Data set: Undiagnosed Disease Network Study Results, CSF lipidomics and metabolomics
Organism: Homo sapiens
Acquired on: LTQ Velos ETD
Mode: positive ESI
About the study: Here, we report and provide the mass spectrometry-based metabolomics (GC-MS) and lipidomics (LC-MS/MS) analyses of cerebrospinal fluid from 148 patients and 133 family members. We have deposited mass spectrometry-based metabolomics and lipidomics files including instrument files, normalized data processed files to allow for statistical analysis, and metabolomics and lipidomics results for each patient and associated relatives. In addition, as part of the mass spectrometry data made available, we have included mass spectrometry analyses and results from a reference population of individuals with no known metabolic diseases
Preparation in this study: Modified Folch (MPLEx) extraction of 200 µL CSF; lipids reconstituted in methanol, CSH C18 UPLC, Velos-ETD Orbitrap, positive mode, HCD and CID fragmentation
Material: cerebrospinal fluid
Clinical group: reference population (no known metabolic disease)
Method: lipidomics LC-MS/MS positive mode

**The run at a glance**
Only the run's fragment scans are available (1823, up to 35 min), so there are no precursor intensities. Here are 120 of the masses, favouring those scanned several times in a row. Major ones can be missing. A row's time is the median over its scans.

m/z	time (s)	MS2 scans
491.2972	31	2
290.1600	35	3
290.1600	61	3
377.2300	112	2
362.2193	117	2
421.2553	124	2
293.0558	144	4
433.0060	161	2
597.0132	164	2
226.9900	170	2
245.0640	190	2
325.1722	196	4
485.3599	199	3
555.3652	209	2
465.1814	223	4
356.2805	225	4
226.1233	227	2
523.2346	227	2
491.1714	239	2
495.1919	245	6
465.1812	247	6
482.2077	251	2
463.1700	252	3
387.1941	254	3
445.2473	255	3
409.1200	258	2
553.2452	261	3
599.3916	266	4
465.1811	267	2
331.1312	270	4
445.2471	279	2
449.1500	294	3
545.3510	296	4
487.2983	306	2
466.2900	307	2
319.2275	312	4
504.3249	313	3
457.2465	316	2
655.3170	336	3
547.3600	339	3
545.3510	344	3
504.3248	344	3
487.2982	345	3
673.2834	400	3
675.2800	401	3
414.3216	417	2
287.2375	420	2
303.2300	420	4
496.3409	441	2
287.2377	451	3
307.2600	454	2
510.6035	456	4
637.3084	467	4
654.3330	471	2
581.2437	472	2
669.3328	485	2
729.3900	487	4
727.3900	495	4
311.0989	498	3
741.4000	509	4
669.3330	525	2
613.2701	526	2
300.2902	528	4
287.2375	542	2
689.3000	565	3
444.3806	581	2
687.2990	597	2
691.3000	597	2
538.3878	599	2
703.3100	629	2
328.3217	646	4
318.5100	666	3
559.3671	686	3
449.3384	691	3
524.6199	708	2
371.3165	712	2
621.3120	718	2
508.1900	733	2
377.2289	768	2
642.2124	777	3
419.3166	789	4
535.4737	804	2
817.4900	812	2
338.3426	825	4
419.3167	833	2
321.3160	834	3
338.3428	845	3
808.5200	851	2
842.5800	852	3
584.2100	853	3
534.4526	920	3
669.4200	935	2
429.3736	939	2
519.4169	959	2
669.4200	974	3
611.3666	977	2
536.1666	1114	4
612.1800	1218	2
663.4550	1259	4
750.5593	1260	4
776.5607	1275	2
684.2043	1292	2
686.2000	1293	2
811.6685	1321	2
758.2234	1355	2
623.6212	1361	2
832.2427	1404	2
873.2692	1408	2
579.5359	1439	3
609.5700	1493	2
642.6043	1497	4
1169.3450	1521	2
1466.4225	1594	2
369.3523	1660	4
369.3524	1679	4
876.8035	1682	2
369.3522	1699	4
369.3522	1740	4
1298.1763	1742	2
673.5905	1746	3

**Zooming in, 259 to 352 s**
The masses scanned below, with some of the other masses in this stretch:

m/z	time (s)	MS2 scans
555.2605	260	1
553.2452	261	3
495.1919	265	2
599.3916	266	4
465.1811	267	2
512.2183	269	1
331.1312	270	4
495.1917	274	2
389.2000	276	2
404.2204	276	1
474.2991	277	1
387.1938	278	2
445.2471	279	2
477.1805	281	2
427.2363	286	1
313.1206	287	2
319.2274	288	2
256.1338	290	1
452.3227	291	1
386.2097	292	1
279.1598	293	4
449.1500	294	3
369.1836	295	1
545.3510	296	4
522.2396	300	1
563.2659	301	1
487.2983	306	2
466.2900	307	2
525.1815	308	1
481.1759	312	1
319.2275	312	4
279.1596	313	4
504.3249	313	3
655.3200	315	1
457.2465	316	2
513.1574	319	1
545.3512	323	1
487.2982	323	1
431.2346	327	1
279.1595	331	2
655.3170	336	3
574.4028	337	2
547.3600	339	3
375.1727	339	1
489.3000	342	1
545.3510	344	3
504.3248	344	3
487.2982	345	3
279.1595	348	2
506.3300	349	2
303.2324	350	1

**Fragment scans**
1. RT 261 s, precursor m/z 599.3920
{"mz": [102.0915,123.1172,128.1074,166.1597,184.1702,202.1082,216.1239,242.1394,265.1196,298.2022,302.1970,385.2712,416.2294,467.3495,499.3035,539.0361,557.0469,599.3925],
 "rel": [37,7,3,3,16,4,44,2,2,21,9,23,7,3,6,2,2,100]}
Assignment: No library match. Tentative formulas, best first: C31H55N2O9+, score 0.36. By mass alone: 166.1597 C11H20N+, 128.1074 C7H14NO+, 123.1172 C9H15+, 102.0915 C5H12NO+.

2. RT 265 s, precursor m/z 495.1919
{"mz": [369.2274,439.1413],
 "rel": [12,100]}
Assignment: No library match. Tentative formulas, best first: C22H31N4O7S+, score 0.11.

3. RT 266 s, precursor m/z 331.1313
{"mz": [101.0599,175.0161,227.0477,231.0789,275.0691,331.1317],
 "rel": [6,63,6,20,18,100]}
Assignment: Tentative composition C15H24O6P+. Confidence 0.50.
Possible structures for C15H23O6P [M+H]+ (probability): CCCCOP(=O)(OCC1(CO)COC1)Oc1ccccc1 (in silico) 0.15 | something else 0.85

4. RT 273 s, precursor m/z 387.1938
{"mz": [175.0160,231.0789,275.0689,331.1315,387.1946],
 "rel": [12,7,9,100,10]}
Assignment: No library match. Tentative formulas, best first: C19H32O6P+, score 0.56. Top candidate: [M+H]+ of C19H31O6P. Mass differences fit C4H8 to 331.1315.

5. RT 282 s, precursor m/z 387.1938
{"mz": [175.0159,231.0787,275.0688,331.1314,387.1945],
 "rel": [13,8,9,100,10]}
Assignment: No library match. Tentative formulas, best first: C19H32O6P+, score 0.53. Top candidate: [M+H]+ of C19H31O6P. Mass differences fit C4H8 to 331.1314.

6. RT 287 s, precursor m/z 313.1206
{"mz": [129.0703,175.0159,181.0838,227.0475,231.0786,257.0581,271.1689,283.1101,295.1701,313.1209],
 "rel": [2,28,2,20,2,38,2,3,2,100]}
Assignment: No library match. Tentative formulas, best first: C15H22O5P+, score 0.69; C20H18NaO2+, score 0.18. Top candidate: [M+H]+ of C15H21O5P. Mass differences fit C4H8 to 257.0581. By mass alone: 129.0703 C10H9+.

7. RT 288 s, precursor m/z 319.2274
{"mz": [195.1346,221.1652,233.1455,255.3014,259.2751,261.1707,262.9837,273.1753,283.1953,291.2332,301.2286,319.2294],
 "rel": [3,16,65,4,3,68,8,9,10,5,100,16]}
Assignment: Tentative composition C20H31O3+. Some main peaks are unassigned, so the spectrum may be mixed.

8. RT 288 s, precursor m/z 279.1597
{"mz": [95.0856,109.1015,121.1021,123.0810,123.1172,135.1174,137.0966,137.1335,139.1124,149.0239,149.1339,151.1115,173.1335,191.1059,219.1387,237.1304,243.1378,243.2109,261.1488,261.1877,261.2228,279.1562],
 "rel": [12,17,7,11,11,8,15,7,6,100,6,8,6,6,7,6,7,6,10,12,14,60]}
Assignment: C16H23O4+; most likely C16H22O4 as [M+H]+. No structure assigned. Confidence 1.00. Class: Benzene and substituted derivatives.
Possible structures for C16H22O4 [M+H]+ (probability): Dibutyl phthalate, CCCCOC(=O)c1ccccc1C(=O)OCCCC 0.16 | Octyl hydrogen phthalate, CCCCCCCCOC(=O)c1ccccc1C(=O)O 0.07 | MEHP, CCCCC(CC)COC(=O)c1ccccc1C(=O)O 0.06 | Diisobutyl phthalate, CC(C)COC(=O)c1ccccc1C(=O)OCC(C)C 0.06 | Di-tert-butyl phthalate, CC(C)(C)OC(=O)c1ccccc1C(=O)OC(C)(C)C 0.03 | something else 0.62

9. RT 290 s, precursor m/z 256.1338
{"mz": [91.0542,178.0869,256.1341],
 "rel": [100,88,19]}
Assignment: C16H18NO2+; most likely C16H17NO2 as [M+H]+. No structure assigned. Confidence 0.95.

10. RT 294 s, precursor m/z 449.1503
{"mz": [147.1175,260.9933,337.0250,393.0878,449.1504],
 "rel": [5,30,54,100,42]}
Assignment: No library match. Tentative formulas, best first: C19H31O8P2+, score 0.19; C20H25N4O6S+, score 0.12. Mass differences fit C4H8 to 393.0878.

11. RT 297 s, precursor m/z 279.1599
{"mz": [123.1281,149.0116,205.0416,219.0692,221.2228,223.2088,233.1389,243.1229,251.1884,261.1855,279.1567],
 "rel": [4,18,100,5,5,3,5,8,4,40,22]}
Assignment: The ion is C16H23O4+. A better scan would help confirm this. Some main peaks are unassigned, so the spectrum may be mixed.

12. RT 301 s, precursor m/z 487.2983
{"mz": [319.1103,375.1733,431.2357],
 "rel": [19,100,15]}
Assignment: Tentatively CC(C)(C)c1cc2c(c(C(C)(C)C)c1)OP(=O)(O)Oc1c(cc(C(C)(C)C)cc1C(C)(C)C)C2 (C29H43O4P, [M+H]+). Confidence 0.54. Class: Organic phosphoric acids and derivatives.
Possible structures for C29H43O4P [M+H]+ (probability): CC(C)(C)c1cc2c(c(C(C)(C)C)c1)OP(=O)(O)Oc1c(cc(C(C)(C)C)cc1C(C)(C)C)C2 0.54 | CC(C)(C)c1ccc2c(C(C)(C)C)c1Cc1c(C(C)(C)C)ccc(c1C(C)(C)C)OP(=O)(O)O2 0.04 | COP1(=O)Oc2c(cc(C(C)(C)C)cc2C(C)(C)C)-c2cc(C(C)(C)C)cc(C(C)(C)C)c2O1 0.04 | CC(C)(C)c1cc2c(c(C(C)(C)C)c1)Cc1c(cc(C(C)(C)C)cc1C(C)(C)C)OP(=O)(O)O2 0.04 | something else 0.34

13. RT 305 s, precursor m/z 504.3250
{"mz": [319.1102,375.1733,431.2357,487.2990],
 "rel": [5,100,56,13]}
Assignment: Tentative composition C29H47NO4P+. Confidence 0.59.
Possible structures for C29H43O4P [M+NH4]+ (probability): CC(C)(C)c1cc2c(c(C(C)(C)C)c1)OP(=O)(O)Oc1c(cc(C(C)(C)C)cc1C(C)(C)C)C2 0.47 | something else 0.53

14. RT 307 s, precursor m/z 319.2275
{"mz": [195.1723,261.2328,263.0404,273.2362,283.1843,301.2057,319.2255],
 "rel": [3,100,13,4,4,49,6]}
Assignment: The ion is C20H31O3+. A better scan would help confirm this. Some main peaks are unassigned, so the spectrum may be mixed.

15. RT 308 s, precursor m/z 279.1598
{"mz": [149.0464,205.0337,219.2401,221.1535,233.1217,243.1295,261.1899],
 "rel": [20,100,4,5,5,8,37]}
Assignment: The ion is C16H23O4+. A better scan would help confirm this. Some main peaks are unassigned, so the spectrum may be mixed.

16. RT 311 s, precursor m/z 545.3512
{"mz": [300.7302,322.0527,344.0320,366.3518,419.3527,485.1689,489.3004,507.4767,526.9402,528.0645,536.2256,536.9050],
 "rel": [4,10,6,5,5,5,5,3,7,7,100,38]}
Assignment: Tentative composition C31H50N2O4P+. This ion alone may not settle the call. Some main peaks are unassigned, so the spectrum may be mixed.

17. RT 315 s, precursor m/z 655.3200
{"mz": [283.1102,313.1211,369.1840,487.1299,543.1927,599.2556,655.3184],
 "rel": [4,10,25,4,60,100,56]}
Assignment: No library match. Tentative formulas, best first: C40H48O6P+, score 0.30. Mass differences fit C4H8 to 599.2556.

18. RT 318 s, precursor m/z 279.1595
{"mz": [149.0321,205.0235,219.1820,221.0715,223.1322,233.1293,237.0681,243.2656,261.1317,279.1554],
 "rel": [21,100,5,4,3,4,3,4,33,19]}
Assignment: The ion is C16H23O4+. A better scan would help confirm this. Some main peaks are unassigned, so the spectrum may be mixed.

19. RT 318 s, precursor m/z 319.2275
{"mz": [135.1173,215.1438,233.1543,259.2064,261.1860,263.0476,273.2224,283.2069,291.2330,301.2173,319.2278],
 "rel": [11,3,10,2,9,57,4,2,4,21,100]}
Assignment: The ion is C20H31O3+.

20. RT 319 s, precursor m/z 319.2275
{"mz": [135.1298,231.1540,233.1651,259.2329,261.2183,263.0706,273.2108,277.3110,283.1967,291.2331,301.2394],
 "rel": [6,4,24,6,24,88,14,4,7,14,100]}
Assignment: Tentative composition C20H31O3+. Some main peaks are unassigned, so the spectrum may be mixed.

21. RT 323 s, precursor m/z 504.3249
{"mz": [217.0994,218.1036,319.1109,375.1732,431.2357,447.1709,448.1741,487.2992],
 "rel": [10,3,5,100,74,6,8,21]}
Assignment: Tentative composition C29H47NO4P+. Confidence 0.59.
Possible structures for C29H43O4P [M+NH4]+ (probability): CC(C)(C)c1cc2c(c(C(C)(C)C)c1)OP(=O)(O)Oc1c(cc(C(C)(C)C)cc1C(C)(C)C)C2 0.47 | something else 0.53

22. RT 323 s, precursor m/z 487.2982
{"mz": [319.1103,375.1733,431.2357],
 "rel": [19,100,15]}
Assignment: Tentatively CC(C)(C)c1cc2c(c(C(C)(C)C)c1)OP(=O)(O)Oc1c(cc(C(C)(C)C)cc1C(C)(C)C)C2 (C29H43O4P, [M+H]+). Confidence 0.54. Class: Organic phosphoric acids and derivatives.
Possible structures for C29H43O4P [M+H]+ (probability): CC(C)(C)c1cc2c(c(C(C)(C)C)c1)OP(=O)(O)Oc1c(cc(C(C)(C)C)cc1C(C)(C)C)C2 0.54 | CC(C)(C)c1ccc2c(C(C)(C)C)c1Cc1c(C(C)(C)C)ccc(c1C(C)(C)C)OP(=O)(O)O2 0.04 | COP1(=O)Oc2c(cc(C(C)(C)C)cc2C(C)(C)C)-c2cc(C(C)(C)C)cc(C(C)(C)C)c2O1 0.04 | CC(C)(C)c1cc2c(c(C(C)(C)C)c1)Cc1c(cc(C(C)(C)C)cc1C(C)(C)C)OP(=O)(O)O2 0.04 | something else 0.34

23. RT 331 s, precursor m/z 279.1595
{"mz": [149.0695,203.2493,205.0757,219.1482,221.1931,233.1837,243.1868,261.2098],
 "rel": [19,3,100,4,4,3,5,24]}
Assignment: The ion is C16H23O4+. A better scan would help confirm this. Some main peaks are unassigned, so the spectrum may be mixed.

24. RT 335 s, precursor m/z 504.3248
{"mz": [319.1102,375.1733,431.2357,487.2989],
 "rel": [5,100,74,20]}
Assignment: Tentative composition C29H47NO4P+. Confidence 0.59.
Possible structures for C29H43O4P [M+NH4]+ (probability): CC(C)(C)c1cc2c(c(C(C)(C)C)c1)OP(=O)(O)Oc1c(cc(C(C)(C)C)cc1C(C)(C)C)C2 0.47 | something else 0.53

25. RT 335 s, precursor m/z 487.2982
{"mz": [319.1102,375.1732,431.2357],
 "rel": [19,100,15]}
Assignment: Tentatively CC(C)(C)c1cc2c(c(C(C)(C)C)c1)OP(=O)(O)Oc1c(cc(C(C)(C)C)cc1C(C)(C)C)C2 (C29H43O4P, [M+H]+). Confidence 0.54. Class: Organic phosphoric acids and derivatives.
Possible structures for C29H43O4P [M+H]+ (probability): CC(C)(C)c1cc2c(c(C(C)(C)C)c1)OP(=O)(O)Oc1c(cc(C(C)(C)C)cc1C(C)(C)C)C2 0.54 | CC(C)(C)c1ccc2c(C(C)(C)C)c1Cc1c(C(C)(C)C)ccc(c1C(C)(C)C)OP(=O)(O)O2 0.04 | COP1(=O)Oc2c(cc(C(C)(C)C)cc2C(C)(C)C)-c2cc(C(C)(C)C)cc(C(C)(C)C)c2O1 0.04 | CC(C)(C)c1cc2c(c(C(C)(C)C)c1)Cc1c(cc(C(C)(C)C)cc1C(C)(C)C)OP(=O)(O)O2 0.04 | something else 0.34

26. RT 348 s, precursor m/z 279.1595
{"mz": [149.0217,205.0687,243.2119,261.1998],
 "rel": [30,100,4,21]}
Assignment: The ion is C16H23O4+. A better scan would help confirm this. Some main peaks are unassigned, so the spectrum may be mixed.

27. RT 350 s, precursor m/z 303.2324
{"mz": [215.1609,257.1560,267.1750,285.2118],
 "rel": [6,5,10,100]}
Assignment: Tentative composition C20H31O2+. A better scan would help confirm this. Some main peaks are unassigned, so the spectrum may be mixed.

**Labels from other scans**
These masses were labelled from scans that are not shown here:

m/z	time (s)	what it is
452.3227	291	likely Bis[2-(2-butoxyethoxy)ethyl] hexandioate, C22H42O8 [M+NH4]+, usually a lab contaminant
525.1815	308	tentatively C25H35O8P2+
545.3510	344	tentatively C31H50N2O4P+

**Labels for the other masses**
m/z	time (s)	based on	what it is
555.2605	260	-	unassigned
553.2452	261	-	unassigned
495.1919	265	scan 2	unassigned
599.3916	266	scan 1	unassigned
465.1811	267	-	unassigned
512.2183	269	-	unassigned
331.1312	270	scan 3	tentatively C15H24O6P+
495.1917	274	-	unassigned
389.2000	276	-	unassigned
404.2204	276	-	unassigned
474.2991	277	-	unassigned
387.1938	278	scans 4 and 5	unassigned
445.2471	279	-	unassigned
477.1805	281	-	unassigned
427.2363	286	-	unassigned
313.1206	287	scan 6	unassigned
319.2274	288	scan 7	tentatively C20H31O3+ (the spectrum may be mixed)
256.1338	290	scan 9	probably C16H17NO2 [M+H]+
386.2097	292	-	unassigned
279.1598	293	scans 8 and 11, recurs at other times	probably C16H22O4 [M+H]+ (perhaps background, or a peak's tail)
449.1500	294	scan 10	unassigned
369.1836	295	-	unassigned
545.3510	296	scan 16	tentatively C31H50N2O4P+ (the spectrum may be mixed)
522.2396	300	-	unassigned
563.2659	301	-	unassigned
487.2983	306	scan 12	tentatively CC(C)(C)c1cc2c(c(C(C)(C)C)c1)OP(=O)(O)Oc1c(cc(C(C)(C)C)cc1C(C)(C)C)C2, C29H43O4P [M+H]+, usually a lab contaminant
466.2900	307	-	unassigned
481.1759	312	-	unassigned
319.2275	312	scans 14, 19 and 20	probably C20H31O3+ (the spectrum may be mixed)
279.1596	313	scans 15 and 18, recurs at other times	probably C16H23O4+ (the spectrum may be mixed) (perhaps background, or a peak's tail)
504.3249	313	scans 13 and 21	tentatively C29H47NO4P+
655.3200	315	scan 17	unassigned
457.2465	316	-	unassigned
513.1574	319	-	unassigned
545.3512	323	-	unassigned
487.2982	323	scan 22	tentatively CC(C)(C)c1cc2c(c(C(C)(C)C)c1)OP(=O)(O)Oc1c(cc(C(C)(C)C)cc1C(C)(C)C)C2, C29H43O4P [M+H]+, usually a lab contaminant
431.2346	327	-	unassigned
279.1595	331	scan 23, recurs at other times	probably C16H23O4+ (the spectrum may be mixed) (perhaps background, or a peak's tail)
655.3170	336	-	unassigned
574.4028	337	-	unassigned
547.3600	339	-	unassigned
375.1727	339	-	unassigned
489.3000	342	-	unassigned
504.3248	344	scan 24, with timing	probably [M+NH4]+ of the molecule that gives 487.2982 (C29H43O4P), usually a lab contaminant
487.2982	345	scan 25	tentatively CC(C)(C)c1cc2c(c(C(C)(C)C)c1)OP(=O)(O)Oc1c(cc(C(C)(C)C)cc1C(C)(C)C)C2, C29H43O4P [M+H]+, usually a lab contaminant
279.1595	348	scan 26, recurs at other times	probably C16H23O4+ (the spectrum may be mixed) (perhaps background, or a peak's tail)
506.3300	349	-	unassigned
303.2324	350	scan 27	tentatively C20H31O2+ (the spectrum may be mixed)

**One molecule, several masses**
- At 345 s, 2 masses probably come from one molecule, tentatively CC(C)(C)c1cc2c(c(C(C)(C)C)c1)OP(=O)(O)Oc1c(cc(C(C)(C)C)cc1C(C)(C)C)C2 (C29H43O4P), usually a lab contaminant: 487.2982 [M+H]+ and 504.3248 [M+NH4]+.